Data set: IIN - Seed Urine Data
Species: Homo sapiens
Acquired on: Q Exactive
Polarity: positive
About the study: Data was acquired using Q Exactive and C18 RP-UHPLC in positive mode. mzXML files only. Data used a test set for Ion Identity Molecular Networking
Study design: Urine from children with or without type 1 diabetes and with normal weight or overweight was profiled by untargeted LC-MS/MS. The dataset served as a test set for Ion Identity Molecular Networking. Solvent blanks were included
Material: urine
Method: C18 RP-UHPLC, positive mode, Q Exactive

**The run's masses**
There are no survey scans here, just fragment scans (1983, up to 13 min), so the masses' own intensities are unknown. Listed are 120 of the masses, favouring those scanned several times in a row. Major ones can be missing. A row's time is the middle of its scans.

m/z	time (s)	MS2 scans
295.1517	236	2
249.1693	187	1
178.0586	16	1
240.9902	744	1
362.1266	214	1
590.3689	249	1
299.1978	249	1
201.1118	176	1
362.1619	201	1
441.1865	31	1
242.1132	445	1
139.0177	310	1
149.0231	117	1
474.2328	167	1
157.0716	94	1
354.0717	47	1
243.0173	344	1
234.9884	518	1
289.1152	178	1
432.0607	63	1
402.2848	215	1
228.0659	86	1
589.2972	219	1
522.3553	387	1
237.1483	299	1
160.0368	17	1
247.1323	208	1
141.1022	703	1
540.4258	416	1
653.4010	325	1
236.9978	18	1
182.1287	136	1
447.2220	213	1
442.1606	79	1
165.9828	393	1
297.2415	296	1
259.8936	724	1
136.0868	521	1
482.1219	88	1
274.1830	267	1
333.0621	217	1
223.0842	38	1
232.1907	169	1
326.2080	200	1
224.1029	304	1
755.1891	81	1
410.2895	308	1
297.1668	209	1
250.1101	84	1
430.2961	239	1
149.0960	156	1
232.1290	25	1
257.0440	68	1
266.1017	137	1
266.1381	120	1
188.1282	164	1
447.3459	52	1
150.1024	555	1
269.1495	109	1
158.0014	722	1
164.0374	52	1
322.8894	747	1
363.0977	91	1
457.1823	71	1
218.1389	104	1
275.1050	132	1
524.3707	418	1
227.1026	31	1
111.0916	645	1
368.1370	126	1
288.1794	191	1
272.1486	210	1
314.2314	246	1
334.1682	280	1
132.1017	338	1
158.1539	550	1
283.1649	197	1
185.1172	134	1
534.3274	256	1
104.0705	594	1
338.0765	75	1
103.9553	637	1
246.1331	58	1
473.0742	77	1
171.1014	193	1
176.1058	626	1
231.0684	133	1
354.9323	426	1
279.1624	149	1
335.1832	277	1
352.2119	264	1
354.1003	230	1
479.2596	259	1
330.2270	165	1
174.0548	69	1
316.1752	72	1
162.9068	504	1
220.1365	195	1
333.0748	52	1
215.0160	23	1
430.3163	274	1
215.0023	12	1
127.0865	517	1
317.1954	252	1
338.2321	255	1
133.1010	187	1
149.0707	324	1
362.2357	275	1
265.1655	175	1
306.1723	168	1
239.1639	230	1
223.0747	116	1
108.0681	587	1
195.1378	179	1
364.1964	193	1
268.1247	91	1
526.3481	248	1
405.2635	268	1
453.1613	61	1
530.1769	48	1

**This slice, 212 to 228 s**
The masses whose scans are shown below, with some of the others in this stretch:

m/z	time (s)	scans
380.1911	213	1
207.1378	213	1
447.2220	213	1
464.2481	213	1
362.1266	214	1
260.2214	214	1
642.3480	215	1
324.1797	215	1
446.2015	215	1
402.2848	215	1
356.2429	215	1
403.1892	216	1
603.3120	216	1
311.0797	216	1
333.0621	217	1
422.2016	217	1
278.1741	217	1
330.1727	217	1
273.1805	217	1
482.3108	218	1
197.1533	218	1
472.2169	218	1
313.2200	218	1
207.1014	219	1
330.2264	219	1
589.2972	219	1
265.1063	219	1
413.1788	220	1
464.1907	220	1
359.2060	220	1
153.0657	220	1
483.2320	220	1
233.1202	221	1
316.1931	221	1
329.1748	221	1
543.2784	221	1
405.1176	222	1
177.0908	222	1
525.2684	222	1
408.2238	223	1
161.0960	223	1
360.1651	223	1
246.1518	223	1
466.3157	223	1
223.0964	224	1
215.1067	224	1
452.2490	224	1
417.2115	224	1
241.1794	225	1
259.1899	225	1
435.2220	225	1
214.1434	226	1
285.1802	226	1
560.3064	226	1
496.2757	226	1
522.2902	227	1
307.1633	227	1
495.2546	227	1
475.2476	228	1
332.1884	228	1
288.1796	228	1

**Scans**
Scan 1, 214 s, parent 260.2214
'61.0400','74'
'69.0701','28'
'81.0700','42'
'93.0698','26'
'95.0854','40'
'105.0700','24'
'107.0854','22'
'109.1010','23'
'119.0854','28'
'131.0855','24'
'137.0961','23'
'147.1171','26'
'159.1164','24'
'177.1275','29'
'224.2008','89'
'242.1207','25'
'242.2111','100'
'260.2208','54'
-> Best ion formula, uncertain: C14H30NO3+.
Peak assignments:
69.0701 = C5H9+
81.0700 = C6H9+
93.0698 = C7H9+
95.0854 = C7H11+
105.0700 = C8H9+
107.0854 = C8H11+
109.1010 = C8H13+
119.0854 = C9H11+
131.0855 = C10H11+
137.0961 = C9H13O+
147.1171 = C11H15+
224.2008 = C14H26NO+ loss of 2 H2O
242.2111 = C14H28NO2+ loss of H2O
260.2208 = precursor

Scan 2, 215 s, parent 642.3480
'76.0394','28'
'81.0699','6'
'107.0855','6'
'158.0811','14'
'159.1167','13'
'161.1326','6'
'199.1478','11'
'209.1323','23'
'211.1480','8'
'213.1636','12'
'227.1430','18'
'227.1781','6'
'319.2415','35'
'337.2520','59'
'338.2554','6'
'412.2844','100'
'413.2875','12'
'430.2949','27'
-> Tentatively CC(CCC(=O)NCC(=O)O)C1CCC2C3C(O)CC4CC(OC5OC(C(=O)O)C(O)C(O)C5O)CCC4(C)C3CC(O)C12C or a related isomer (C32H51NO12, [M+H]+).
Peak assignments:
76.0394 = C2H6NO2+
81.0699 = C6H9+
107.0855 = C8H11+
158.0811 = C7H12NO3+
159.1167 = C12H15+
161.1326 = C12H17+
199.1478 = C15H19+
209.1323 = C16H17+
211.1480 = C16H19+
213.1636 = C16H21+
227.1430 = C16H19O+
319.2415 = C24H31+
337.2520 = C24H33O+
412.2844 = C26H38NO3+
430.2949 = C26H40NO4+
Chance of each structure for C32H51NO12 [M+H]+:
CC(CCC(=O)NCC(=O)O)C1CCC2C3C(O)CC4CC(OC5OC(C(=O)O)C(O)C(O)C5O)CCC4(C)C3CC(O)C12C, p=0.19
CC(CCC(=O)NCC(=O)O)C1CCC2C3CCC4CC(OC5OC(C(=O)O)C(O)C(O)C5O)CC(O)C4(C)C3CC(O)C12C, p=0.04
CC(CCC(=O)NCC(=O)O)C1CCC2C3C(O)CC4CC(O)CCC4(C)C3CC(OC3OC(C(=O)O)C(O)C(O)C3O)C12C (in silico), p=0.03
other, p=0.74

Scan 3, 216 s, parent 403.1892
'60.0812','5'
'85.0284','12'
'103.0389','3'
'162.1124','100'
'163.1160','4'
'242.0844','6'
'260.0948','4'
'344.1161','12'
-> Candidate ion formulas, none certain: C18H31N2O6S+, score 0.69. Top candidate: [M+H]+ of C18H30N2O6S. Assuming C18H31N2O6S+: peaks explained: 344.1161 C15H22NO6S+, 242.0844 C11H16NO3S+, 162.1124 C7H16NO3+, 85.0284 C4H5O2+, 60.0812 C3H10N+. Mass differences fit C3H9N to 344.1161.

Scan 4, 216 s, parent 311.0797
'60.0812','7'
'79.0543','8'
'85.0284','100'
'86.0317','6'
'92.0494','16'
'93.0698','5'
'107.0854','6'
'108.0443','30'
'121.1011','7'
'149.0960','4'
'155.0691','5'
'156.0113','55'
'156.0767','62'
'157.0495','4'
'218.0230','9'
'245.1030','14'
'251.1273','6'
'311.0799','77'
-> [M+H]+ of C12H14N4O4S; best candidate, uncertain: Sulfadimethoxine, COc1cc(NS(=O)(=O)c2ccc(N)cc2)nc(OC)n1.
Peak assignments:
60.0812 = C3H10N+
79.0543 = C6H7+
85.0284 = C4H5O2+
92.0494 = C6H6N+
93.0698 = C7H9+
107.0854 = C8H11+
108.0443 = C6H6NO+
121.1011 = C9H13+
149.0960 = C10H13O+
156.0113 = C6H6NO2S+
156.0767 = C6H10N3O2+
218.0230 = C6H8N3O4S+ loss of C6H7N
245.1030 = C12H13N4O2+ loss of H2O2S
311.0799 = precursor
Chance of each structure for C12H14N4O4S [M+H]+:
Sulfadimethoxine, COc1cc(NS(=O)(=O)c2ccc(N)cc2)nc(OC)n1, p=0.59
sulphamoprine, COc1cc(OC)nc(NS(=O)(=O)c2ccc(N)cc2)n1, p=0.15
Sulfadoxine, COc1ncnc(NS(=O)(=O)c2ccc(N)cc2)c1OC, p=0.10
other, p=0.16

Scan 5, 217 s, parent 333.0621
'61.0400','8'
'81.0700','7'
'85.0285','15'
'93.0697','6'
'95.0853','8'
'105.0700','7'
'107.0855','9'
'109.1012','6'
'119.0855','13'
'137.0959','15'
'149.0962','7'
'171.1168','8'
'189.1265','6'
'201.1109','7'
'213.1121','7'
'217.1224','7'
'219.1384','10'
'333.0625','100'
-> Appears at about the same time as scan 4, and the two masses fit one molecule, C12H14N4O4S, as [M+H]+ there and [M+Na]+ here. Likely Sulfadimethoxine, COc1cc(NS(=O)(=O)c2ccc(N)cc2)nc(OC)n1 (C12H14N4O4S, [M+Na]+). Another ion of the same compound would help confirm this.
Peak assignments:
81.0700 = C6H9+
85.0285 = C4H5O2+
93.0697 = C7H9+
95.0853 = C7H11+
105.0700 = C8H9+
107.0855 = C8H11+
109.1012 = C8H13+
119.0855 = C9H11+
137.0959 = C9H13O+
149.0962 = C10H13O+
201.1109 = C9H14N4Na+
333.0625 = precursor

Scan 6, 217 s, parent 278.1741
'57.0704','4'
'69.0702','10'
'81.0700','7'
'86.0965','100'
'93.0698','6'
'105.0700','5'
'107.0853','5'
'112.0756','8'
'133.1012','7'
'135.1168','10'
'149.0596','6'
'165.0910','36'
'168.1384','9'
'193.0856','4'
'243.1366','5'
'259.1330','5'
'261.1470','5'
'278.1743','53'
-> C16H24NO3+; most likely C16H23NO3 as [M+H]+. No structure assigned.
Peak assignments:
57.0704 = C4H9+
69.0702 = C5H9+
81.0700 = C6H9+
86.0965 = C5H12N+
93.0698 = C7H9+
105.0700 = C8H9+
107.0853 = C8H11+
112.0756 = C6H10NO+
133.1012 = C10H13+
135.1168 = C10H15+
149.0596 = C9H9O2+
165.0910 = C10H13O2+
168.1384 = C10H18NO+
193.0856 = C11H13O3+ loss of C5H11N
278.1743 = precursor

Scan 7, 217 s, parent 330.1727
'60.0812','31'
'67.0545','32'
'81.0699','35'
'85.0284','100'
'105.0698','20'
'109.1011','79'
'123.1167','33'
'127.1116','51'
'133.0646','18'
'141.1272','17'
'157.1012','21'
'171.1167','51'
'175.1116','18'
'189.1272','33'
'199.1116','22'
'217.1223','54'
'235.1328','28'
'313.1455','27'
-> Best ion formula, uncertain: C16H28NO4S+. This scan alone may not settle the call.
Peak assignments:
60.0812 = C3H10N+
67.0545 = C5H7+
81.0699 = C6H9+
85.0284 = C4H5O2+
105.0698 = C8H9+
109.1011 = C8H13+
123.1167 = C9H15+
127.1116 = C8H15O+
133.0646 = C9H9O+
141.1272 = C9H17O+
157.1012 = C12H13+
171.1167 = C13H15+
175.1116 = C12H15O+
189.1272 = C13H17O+
199.1116 = C14H15O+
217.1223 = C14H17O2+
235.1328 = C14H19O3+
313.1455 = C16H25O4S+ loss of NH3

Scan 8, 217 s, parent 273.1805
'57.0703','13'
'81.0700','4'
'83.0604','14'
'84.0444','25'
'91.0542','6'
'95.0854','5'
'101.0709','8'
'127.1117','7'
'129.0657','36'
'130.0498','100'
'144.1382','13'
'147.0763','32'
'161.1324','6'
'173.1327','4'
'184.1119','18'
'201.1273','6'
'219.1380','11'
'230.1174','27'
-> Likely N-octanoylglutamine, CCCCCCCC(=O)NC(CCC(N)=O)C(=O)O (C13H24N2O4, [M+H]+). Class: Carboxylic acids and derivatives.
Peak assignments:
57.0703 = C4H9+ from *CCCC
81.0700 = C6H9+
83.0604 = C4H7N2+
84.0444 = C4H6NO+
91.0542 = C7H7+
95.0854 = C7H11+
101.0709 = C4H9N2O+
127.1117 = C8H15O+ from *C(=O)CCCCCCC
129.0657 = C5H9N2O2+
130.0498 = C5H8NO3+ from *C(CCC(N)=O)C(=O)O
144.1382 = C8H18NO+ from *NC(=O)CCCCCCC
147.0763 = C5H11N2O3+ from *NC(CCC(N)=O)C(=O)O
161.1324 = C12H17+
184.1119 = C13H14N+
Chance of each structure for C13H24N2O4 [M+H]+:
N-octanoylglutamine, CCCCCCCC(=O)NC(CCC(N)=O)C(=O)O, p=0.71
other, p=0.29

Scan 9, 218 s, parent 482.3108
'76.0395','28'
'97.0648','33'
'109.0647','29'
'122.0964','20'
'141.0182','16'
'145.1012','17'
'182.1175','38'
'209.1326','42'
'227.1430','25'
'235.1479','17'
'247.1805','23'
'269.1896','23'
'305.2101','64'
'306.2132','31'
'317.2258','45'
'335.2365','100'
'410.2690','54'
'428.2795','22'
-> C26H44NO7+; most likely C26H43NO7 as [M+H]+. No structure assigned. This scan alone may not settle the call.
Peak assignments:
76.0395 = C2H6NO2+
97.0648 = C6H9O+
109.0647 = C7H9O+
122.0964 = C8H12N+
141.0182 = C6H5O4+
145.1012 = C11H13+
182.1175 = C10H16NO2+
209.1326 = C16H17+
227.1430 = C16H19O+
235.1479 = C18H19+
305.2101 = C19H29O3+
317.2258 = C24H29+
335.2365 = C24H31O+
410.2690 = C26H36NO3+
428.2795 = C26H38NO4+ loss of 3 H2O

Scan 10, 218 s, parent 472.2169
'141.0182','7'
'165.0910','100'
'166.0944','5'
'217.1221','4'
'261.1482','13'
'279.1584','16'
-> Likely alpha-CEHC glucuronide, Cc1c(C)c2c(c(C)c1OC1OC(C(=O)O)C(O)C(O)C1O)CCC(C)(CCC(=O)O)O2 or a close isomer (C22H30O10, [M+NH4]+). Class: Organooxygen compounds.
Peak assignments:
141.0182 = C6H5O4+
165.0910 = C10H13O2+
217.1221 = C14H17O2+
261.1482 = C16H21O3+
279.1584 = C16H23O4+
Chance of each structure for C22H30O10 [M+NH4]+:
alpha-CEHC glucuronide, Cc1c(C)c2c(c(C)c1OC1OC(C(=O)O)C(O)C(O)C1O)CCC(C)(CCC(=O)O)O2, p=0.36
other, p=0.64

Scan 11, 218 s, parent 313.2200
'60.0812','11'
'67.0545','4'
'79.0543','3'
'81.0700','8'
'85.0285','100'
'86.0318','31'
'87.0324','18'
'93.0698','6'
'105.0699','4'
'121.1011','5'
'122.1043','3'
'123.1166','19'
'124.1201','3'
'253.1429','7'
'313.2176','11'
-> Tentatively the lipid CAR 10:2 (C17H29NO4, [M+H]+). What was isolated is the M+1 isotope of that ion.

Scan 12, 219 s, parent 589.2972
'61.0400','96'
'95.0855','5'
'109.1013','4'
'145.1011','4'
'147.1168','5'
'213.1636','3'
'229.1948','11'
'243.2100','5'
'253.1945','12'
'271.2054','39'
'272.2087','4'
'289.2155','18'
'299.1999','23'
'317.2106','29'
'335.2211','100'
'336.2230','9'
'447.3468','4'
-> Candidate ion formulas, none certain: C27H45N2O12+, score 0.14. Low-mass fragments fit 147.1168 C11H15+, 95.0855 C7H11+.

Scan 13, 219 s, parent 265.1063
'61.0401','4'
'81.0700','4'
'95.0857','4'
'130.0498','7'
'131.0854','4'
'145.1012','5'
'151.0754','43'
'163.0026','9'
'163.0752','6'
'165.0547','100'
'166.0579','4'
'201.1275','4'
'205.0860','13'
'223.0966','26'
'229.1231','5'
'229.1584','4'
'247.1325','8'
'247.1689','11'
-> Best ion formula, uncertain: C14H17O5+. This scan alone may not settle the call.
Peak assignments:
95.0857 = C7H11+
131.0854 = C10H11+
145.1012 = C11H13+
151.0754 = C9H11O2+
163.0752 = C10H11O2+
165.0547 = C9H9O3+
205.0860 = C12H13O3+ loss of C2H4O2
223.0966 = C12H15O4+ loss of C2H2O

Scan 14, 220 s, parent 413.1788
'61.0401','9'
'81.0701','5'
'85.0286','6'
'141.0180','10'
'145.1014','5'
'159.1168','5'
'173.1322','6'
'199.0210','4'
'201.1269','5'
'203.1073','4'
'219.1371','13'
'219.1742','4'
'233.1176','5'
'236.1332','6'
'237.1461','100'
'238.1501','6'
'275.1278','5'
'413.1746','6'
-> Mass differences fit C6H8O6 to 237.1461. Low-mass fragments fit 173.1322 C13H17+, 159.1168 C12H15+, 85.0286 C4H5O2+.

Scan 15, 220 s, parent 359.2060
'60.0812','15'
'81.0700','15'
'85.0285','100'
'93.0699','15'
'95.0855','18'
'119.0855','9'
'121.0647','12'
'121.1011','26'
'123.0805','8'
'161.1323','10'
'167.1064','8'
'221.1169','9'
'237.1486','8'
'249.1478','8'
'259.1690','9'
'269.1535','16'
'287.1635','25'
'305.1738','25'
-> C18H31O7+; most likely C18H30O7 as [M+H]+. No structure assigned.
Peak assignments:
81.0700 = C6H9+
85.0285 = C4H5O2+
93.0699 = C7H9+
95.0855 = C7H11+
119.0855 = C9H11+
121.0647 = C8H9O+
121.1011 = C9H13+
123.0805 = C8H11O+
161.1323 = C12H17+
167.1064 = C10H15O2+
237.1486 = C14H21O3+
249.1478 = C15H21O3+
259.1690 = C17H23O2+
269.1535 = C18H21O2+
287.1635 = C18H23O3+
305.1738 = C18H25O4+ loss of 3 H2O

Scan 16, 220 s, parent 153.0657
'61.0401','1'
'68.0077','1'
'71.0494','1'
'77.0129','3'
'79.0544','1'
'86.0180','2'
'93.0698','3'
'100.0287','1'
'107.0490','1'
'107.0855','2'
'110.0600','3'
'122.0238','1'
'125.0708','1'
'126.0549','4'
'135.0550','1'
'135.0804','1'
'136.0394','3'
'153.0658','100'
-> Likely N1-Methyl-2-pyridone-5-carboxamide, Cn1cc(C(N)=O)ccc1=O (C7H8N2O2, [M+H]+).
Peak assignments:
71.0494 = C4H7O+ loss of C3H2N2O
77.0129 = C4HN2+ loss of C3H8O2
79.0544 = C6H7+ loss of CH2N2O2
110.0600 = C6H8NO+ loss of HNCO
122.0238 = C6H4NO2+ loss of CH5N
125.0708 = C6H9N2O+ loss of CO
126.0549 = C6H8NO2+ loss of HCN
135.0550 = C7H7N2O+ loss of H2O
136.0394 = C7H6NO2+ loss of NH3
153.0658 = precursor
Chance of each structure for C7H8N2O2 [M+H]+:
N1-Methyl-2-pyridone-5-carboxamide, Cn1cc(C(N)=O)ccc1=O, p=0.84
other, p=0.16

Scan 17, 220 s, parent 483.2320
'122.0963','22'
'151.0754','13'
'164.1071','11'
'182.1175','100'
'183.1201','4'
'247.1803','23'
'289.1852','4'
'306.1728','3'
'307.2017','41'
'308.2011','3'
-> Mass differences fit C6H8O6 to 307.2017. Low-mass fragments fit 164.1071 C10H14NO+, 122.0963 C8H12N+.

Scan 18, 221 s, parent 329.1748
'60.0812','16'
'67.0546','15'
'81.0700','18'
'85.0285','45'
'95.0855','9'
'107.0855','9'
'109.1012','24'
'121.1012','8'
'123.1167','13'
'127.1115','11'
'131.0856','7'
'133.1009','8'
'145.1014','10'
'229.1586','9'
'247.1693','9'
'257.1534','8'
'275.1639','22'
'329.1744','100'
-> C20H25O4+; most likely C20H24O4 as [M+H]+. No structure assigned. This scan alone may not settle the call.
Peak assignments:
67.0546 = C5H7+
81.0700 = C6H9+
85.0285 = C4H5O2+
95.0855 = C7H11+
107.0855 = C8H11+
109.1012 = C8H13+
121.1012 = C9H13+
123.1167 = C9H15+
127.1115 = C8H15O+
131.0856 = C10H11+
133.1009 = C10H13+
145.1014 = C11H13+
229.1586 = C16H21O+
247.1693 = C16H23O2+ loss of C4H2O2
257.1534 = C17H21O2+ loss of C3H4O2
275.1639 = C17H23O3+ loss of C3H2O
329.1744 = precursor

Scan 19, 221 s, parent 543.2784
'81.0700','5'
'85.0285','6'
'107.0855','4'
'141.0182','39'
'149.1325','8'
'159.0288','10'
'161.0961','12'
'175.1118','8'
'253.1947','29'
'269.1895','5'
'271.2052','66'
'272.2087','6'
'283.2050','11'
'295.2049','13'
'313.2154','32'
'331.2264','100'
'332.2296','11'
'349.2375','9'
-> C27H43O11+; most likely C27H42O11 as [M+H]+. No structure assigned.
Peak assignments:
81.0700 = C6H9+
85.0285 = C4H5O2+
107.0855 = C8H11+
141.0182 = C6H5O4+
149.1325 = C11H17+
159.0288 = C6H7O5+
161.0961 = C11H13O+
175.1118 = C12H15O+
253.1947 = C19H25+
269.1895 = C19H25O+
271.2052 = C19H27O+
283.2050 = C20H27O+
295.2049 = C21H27O+
313.2154 = C21H29O2+
331.2264 = C21H31O3+
349.2375 = C21H33O4+
Chance of each structure for C27H42O11 [M+H]+:
CC12CCC(OC3OC(C(=O)O)C(O)C(O)C3O)CC1CCC1C2C(=O)CC2(C)C1CCC2(O)C(O)CO, p=0.16
Cortolone-3-glucuronide, CC12CC(OC3OC(C(=O)O)C(O)C(O)C3O)CCC1CCC1C2C(=O)CC2(C)C1CCC2(O)C(O)CO, p=0.07
CC12CCC(O)CC1CCC1C2C(O)CC2(C)C1CCC2(O)C(=O)COC1OC(C(=O)O)C(O)C(O)C1O, p=0.04
other, p=0.73

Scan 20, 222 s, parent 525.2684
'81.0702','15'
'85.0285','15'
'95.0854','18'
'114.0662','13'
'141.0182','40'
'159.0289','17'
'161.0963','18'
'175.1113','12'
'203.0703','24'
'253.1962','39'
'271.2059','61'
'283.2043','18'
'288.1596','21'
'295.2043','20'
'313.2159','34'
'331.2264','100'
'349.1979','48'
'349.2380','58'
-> Elutes with scan 19, and the two masses fit one molecule, C27H42O11, as [M+H]+ there and [M+H-H2O]+ here. So this ion is probably C27H41O10+.
Peak assignments:
81.0702 = C6H9+
85.0285 = C4H5O2+
95.0854 = C7H11+
141.0182 = C6H5O4+
159.0289 = C6H7O5+
161.0963 = C11H13O+
175.1113 = C12H15O+
203.0703 = C12H11O3+
271.2059 = C19H27O+
283.2043 = C20H27O+
295.2043 = C21H27O+
313.2159 = C21H29O2+
331.2264 = C21H31O3+
349.2380 = C21H33O4+
Chance of each structure for C27H40O10 [M+H]+:
CC12CC(=O)C3C(CCC4CC(O)CCC43C)C1CCC2C(=O)COC1OC(C(=O)O)C(O)C(O)C1O, p=0.28
other, p=0.72

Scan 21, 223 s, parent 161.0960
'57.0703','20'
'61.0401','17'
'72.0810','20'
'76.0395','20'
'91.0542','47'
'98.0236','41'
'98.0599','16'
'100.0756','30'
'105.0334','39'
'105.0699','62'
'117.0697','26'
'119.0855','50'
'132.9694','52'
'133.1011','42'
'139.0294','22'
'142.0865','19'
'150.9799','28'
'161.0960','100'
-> C11H13O+; most likely C11H12O as [M+H]+. No structure assigned.

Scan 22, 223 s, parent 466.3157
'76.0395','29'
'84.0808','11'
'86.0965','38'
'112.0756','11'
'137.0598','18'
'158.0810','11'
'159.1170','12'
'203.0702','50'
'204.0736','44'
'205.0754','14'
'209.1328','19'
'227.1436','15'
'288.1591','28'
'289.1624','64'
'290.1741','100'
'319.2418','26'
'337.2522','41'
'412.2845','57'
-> Likely glycocholic acid, CC(CCC(=O)NCC(=O)O)C1CCC2C3C(O)CC4CC(O)CCC4(C)C3CC(O)C12C or a close isomer (C26H43NO6, [M+H]+). This scan alone may not settle the call.
Peak assignments:
76.0395 = C2H6NO2+
84.0808 = C5H10N+
86.0965 = C5H12N+
112.0756 = C6H10NO+
137.0598 = C8H9O2+
158.0810 = C7H12NO3+
159.1170 = C12H15+
203.0702 = C12H11O3+
209.1328 = C16H17+
227.1436 = C16H19O+
290.1741 = C17H24NO3+
319.2418 = C24H31+
337.2522 = C24H33O+
412.2845 = C26H38NO3+ loss of 3 H2O
Chance of each structure for C26H43NO6 [M+H]+:
glycocholic acid, CC(CCC(=O)NCC(=O)O)C1CCC2C3C(O)CC4CC(O)CCC4(C)C3CC(O)C12C, p=0.37
CC(CCC(=O)NCC(=O)O)C1CCC2C3(O)CCC4CC(O)CCC4(C)C3CC(O)C12C, p=0.07
glycohyocholic acid, CC(CCC(=O)NCC(=O)O)C1CCC2C3C(O)C(O)C4CC(O)CCC4(C)C3CCC12C, p=0.04
other, p=0.52

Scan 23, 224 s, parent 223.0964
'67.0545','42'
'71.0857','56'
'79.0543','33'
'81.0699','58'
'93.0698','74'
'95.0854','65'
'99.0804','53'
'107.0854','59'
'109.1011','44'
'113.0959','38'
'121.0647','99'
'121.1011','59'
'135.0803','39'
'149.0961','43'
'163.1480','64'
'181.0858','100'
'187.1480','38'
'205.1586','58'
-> C12H15O4+; most likely C12H14O4 as [M+H]+. No structure assigned.
Peak assignments:
67.0545 = C5H7+
71.0857 = C5H11+
79.0543 = C6H7+
81.0699 = C6H9+
93.0698 = C7H9+
95.0854 = C7H11+
99.0804 = C6H11O+
107.0854 = C8H11+
109.1011 = C8H13+
121.0647 = C8H9O+
121.1011 = C9H13+
135.0803 = C9H11O+ loss of C3H4O3
149.0961 = C10H13O+ loss of C2H2O3
181.0858 = C10H13O3+ loss of C2H2O

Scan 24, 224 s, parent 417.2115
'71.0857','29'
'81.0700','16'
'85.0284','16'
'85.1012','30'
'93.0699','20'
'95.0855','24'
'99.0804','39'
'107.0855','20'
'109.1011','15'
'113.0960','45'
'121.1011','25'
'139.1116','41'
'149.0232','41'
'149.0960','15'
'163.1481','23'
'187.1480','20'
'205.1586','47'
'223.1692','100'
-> C20H33O9+; most likely C20H32O9 as [M+H]+. No structure assigned.
Peak assignments:
71.0857 = C5H11+
81.0700 = C6H9+
85.0284 = C4H5O2+
85.1012 = C6H13+
93.0699 = C7H9+
95.0855 = C7H11+
99.0804 = C6H11O+
107.0855 = C8H11+
109.1011 = C8H13+
113.0960 = C7H13O+
121.1011 = C9H13+
139.1116 = C9H15O+
149.0232 = C8H5O3+
149.0960 = C10H13O+
163.1481 = C12H19+
187.1480 = C14H19+
205.1586 = C14H21O+
223.1692 = C14H23O2+

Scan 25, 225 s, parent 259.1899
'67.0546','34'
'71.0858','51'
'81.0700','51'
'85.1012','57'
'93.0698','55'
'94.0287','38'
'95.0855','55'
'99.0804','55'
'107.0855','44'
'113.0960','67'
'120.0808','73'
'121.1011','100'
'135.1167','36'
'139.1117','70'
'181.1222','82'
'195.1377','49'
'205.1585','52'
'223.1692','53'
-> Mass differences fit 2 H2O to 223.1692, 3 H2O to 205.1585. Low-mass fragments fit 139.1117 C9H15O+, 120.0808 C8H10N+, 113.0960 C7H13O+, 99.0804 C6H11O+, 95.0855 C7H11+, 85.1012 C6H13+, 81.0700 C6H9+, 71.0858 C5H11+, 67.0546 C5H7+.

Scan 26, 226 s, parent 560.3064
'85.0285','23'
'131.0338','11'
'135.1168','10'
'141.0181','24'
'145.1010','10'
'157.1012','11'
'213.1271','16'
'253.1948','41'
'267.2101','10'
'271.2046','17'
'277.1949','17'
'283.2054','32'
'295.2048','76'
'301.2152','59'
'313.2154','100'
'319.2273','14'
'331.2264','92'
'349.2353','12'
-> Appears at about the same time as scan 19, and the two masses fit one molecule, C27H42O11, as [M+H]+ there and [M+NH4]+ here. That would make the ion C27H46NO11+.
Peak assignments:
85.0285 = C4H5O2+
131.0338 = C5H7O4+
135.1168 = C10H15+
141.0181 = C6H5O4+
145.1010 = C11H13+
157.1012 = C12H13+
213.1271 = C15H17O+
253.1948 = C19H25+
267.2101 = C20H27+
271.2046 = C19H27O+
277.1949 = C21H25+
283.2054 = C20H27O+
295.2048 = C21H27O+
301.2152 = C20H29O2+
319.2273 = C20H31O3+
331.2264 = C21H31O3+
Chance of each structure for C27H42O11 [M+NH4]+:
CC12CCC(OC3OC(C(=O)O)C(O)C(O)C3O)CC1CCC1C2C(O)CC2(C)C1CCC2(O)C(=O)CO, p=0.12
Cortolone-3-glucuronide, CC12CC(OC3OC(C(=O)O)C(O)C(O)C3O)CCC1CCC1C2C(=O)CC2(C)C1CCC2(O)C(O)CO, p=0.09
other, p=0.79

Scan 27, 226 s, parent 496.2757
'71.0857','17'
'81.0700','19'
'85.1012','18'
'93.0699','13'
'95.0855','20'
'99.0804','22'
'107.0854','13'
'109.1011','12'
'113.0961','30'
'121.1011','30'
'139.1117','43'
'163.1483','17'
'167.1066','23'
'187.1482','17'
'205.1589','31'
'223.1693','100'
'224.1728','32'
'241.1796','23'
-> Low-mass fragments fit 163.1483 C12H19+, 139.1117 C9H15O+, 121.1011 C9H13+, 113.0961 C7H13O+, 109.1011 C8H13+, 107.0854 C8H11+, 99.0804 C6H11O+, 95.0855 C7H11+, 93.0699 C7H9+, 85.1012 C6H13+, 81.0700 C6H9+, 71.0857 C5H11+.

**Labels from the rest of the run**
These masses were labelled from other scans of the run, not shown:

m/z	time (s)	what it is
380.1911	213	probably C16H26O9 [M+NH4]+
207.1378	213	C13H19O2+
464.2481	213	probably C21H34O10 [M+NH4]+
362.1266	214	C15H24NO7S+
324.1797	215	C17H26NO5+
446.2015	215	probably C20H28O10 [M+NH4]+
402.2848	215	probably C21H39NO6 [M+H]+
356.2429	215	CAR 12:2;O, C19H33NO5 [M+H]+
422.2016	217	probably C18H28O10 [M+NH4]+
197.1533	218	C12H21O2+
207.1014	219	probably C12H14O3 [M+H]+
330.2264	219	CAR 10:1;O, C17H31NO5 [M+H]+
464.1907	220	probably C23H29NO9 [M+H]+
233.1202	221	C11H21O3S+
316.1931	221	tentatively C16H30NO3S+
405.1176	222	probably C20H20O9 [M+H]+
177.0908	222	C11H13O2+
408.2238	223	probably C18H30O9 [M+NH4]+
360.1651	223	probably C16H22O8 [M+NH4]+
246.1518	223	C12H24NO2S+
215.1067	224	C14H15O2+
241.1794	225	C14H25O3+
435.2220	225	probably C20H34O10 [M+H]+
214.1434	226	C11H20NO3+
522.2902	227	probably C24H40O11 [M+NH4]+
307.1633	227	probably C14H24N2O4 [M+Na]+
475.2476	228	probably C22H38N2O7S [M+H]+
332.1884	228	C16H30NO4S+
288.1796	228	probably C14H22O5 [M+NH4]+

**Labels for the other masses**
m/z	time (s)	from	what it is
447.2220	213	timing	probably [M+H]+ of the molecule that gives 464.2481 (C21H34O10)
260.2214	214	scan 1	tentatively C14H30NO3+
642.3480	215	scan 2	tentatively CC(CCC(=O)NCC(=O)O)C1CCC2C3C(O)CC4CC(OC5OC(C(=O)O)C(O)C(O)C5O)CCC4(C)C3CC(O)C12C or an isomer, C32H51NO12 [M+H]+
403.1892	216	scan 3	unknown
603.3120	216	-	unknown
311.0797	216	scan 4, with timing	probably [M+H]+ of the molecule that gives 333.0621 (likely Sulfadimethoxine), often an added standard
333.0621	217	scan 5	likely Sulfadimethoxine, C12H14N4O4S [M+Na]+, often an added standard
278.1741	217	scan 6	probably C16H23NO3 [M+H]+
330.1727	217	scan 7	tentatively C16H28NO4S+
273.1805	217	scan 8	likely N-octanoylglutamine, C13H24N2O4 [M+H]+
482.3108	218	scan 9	probably C26H43NO7 [M+H]+
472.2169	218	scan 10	likely alpha-CEHC glucuronide or an isomer, C22H30O10 [M+NH4]+
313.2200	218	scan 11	perhaps an isotope peak of C17H30NO4+
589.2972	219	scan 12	unknown
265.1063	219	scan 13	tentatively C14H17O5+
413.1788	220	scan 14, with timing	probably [M+Na]+ of the molecule that gives 408.2238 (C18H30O9)
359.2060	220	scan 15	probably C18H30O7 [M+H]+
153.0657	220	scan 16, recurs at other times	likely N1-Methyl-2-pyridone-5-carboxamide, C7H8N2O2 [M+H]+ (perhaps background, or a peak's tail)
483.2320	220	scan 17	unknown
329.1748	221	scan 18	probably C20H24O4 [M+H]+
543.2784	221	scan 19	probably C27H42O11 [M+H]+
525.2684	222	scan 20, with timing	probably [M+H-H2O]+ of the molecule that gives 543.2784 (C27H42O11)
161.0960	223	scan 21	probably C11H12O [M+H]+
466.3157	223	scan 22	likely glycocholic acid or an isomer, C26H43NO6 [M+H]+
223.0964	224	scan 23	probably C12H14O4 [M+H]+
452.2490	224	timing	probably [M+NH4]+ of the molecule that gives 435.2220 (C20H34O10)
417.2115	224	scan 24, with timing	probably [M+H-H2O]+ of the molecule that gives 435.2220 (C20H34O10)
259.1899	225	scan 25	unknown
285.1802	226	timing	probably [M+H]+ of the molecule that gives 307.1633 (C14H24N2O4)
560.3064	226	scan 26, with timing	probably [M+NH4]+ of the molecule that gives 543.2784 (C27H42O11)
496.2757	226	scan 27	unknown
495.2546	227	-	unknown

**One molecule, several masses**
- At 213 s, 2 masses probably come from one molecule, C21H34O10: 464.2481 [M+NH4]+ and 447.2220 [M+H]+.
- At 217 s, 2 masses probably come from one molecule, likely Sulfadimethoxine (C12H14N4O4S), often an added standard: 333.0621 [M+Na]+ and 311.0797 [M+H]+.
- At 221 s, 3 masses probably come from one molecule, C27H42O11: 543.2784 [M+H]+, 560.3064 [M+NH4]+ and 525.2684 [M+H-H2O]+.
- At 223 s, 2 masses probably come from one molecule, C18H30O9: 408.2238 [M+NH4]+ and 413.1788 [M+Na]+.
- At 225 s, 3 masses probably come from one molecule, C20H34O10: 435.2220 [M+H]+, 452.2490 [M+NH4]+ and 417.2115 [M+H-H2O]+.
- At 227 s, 2 masses probably come from one molecule, C14H24N2O4: 307.1633 [M+Na]+ and 285.1802 [M+H]+.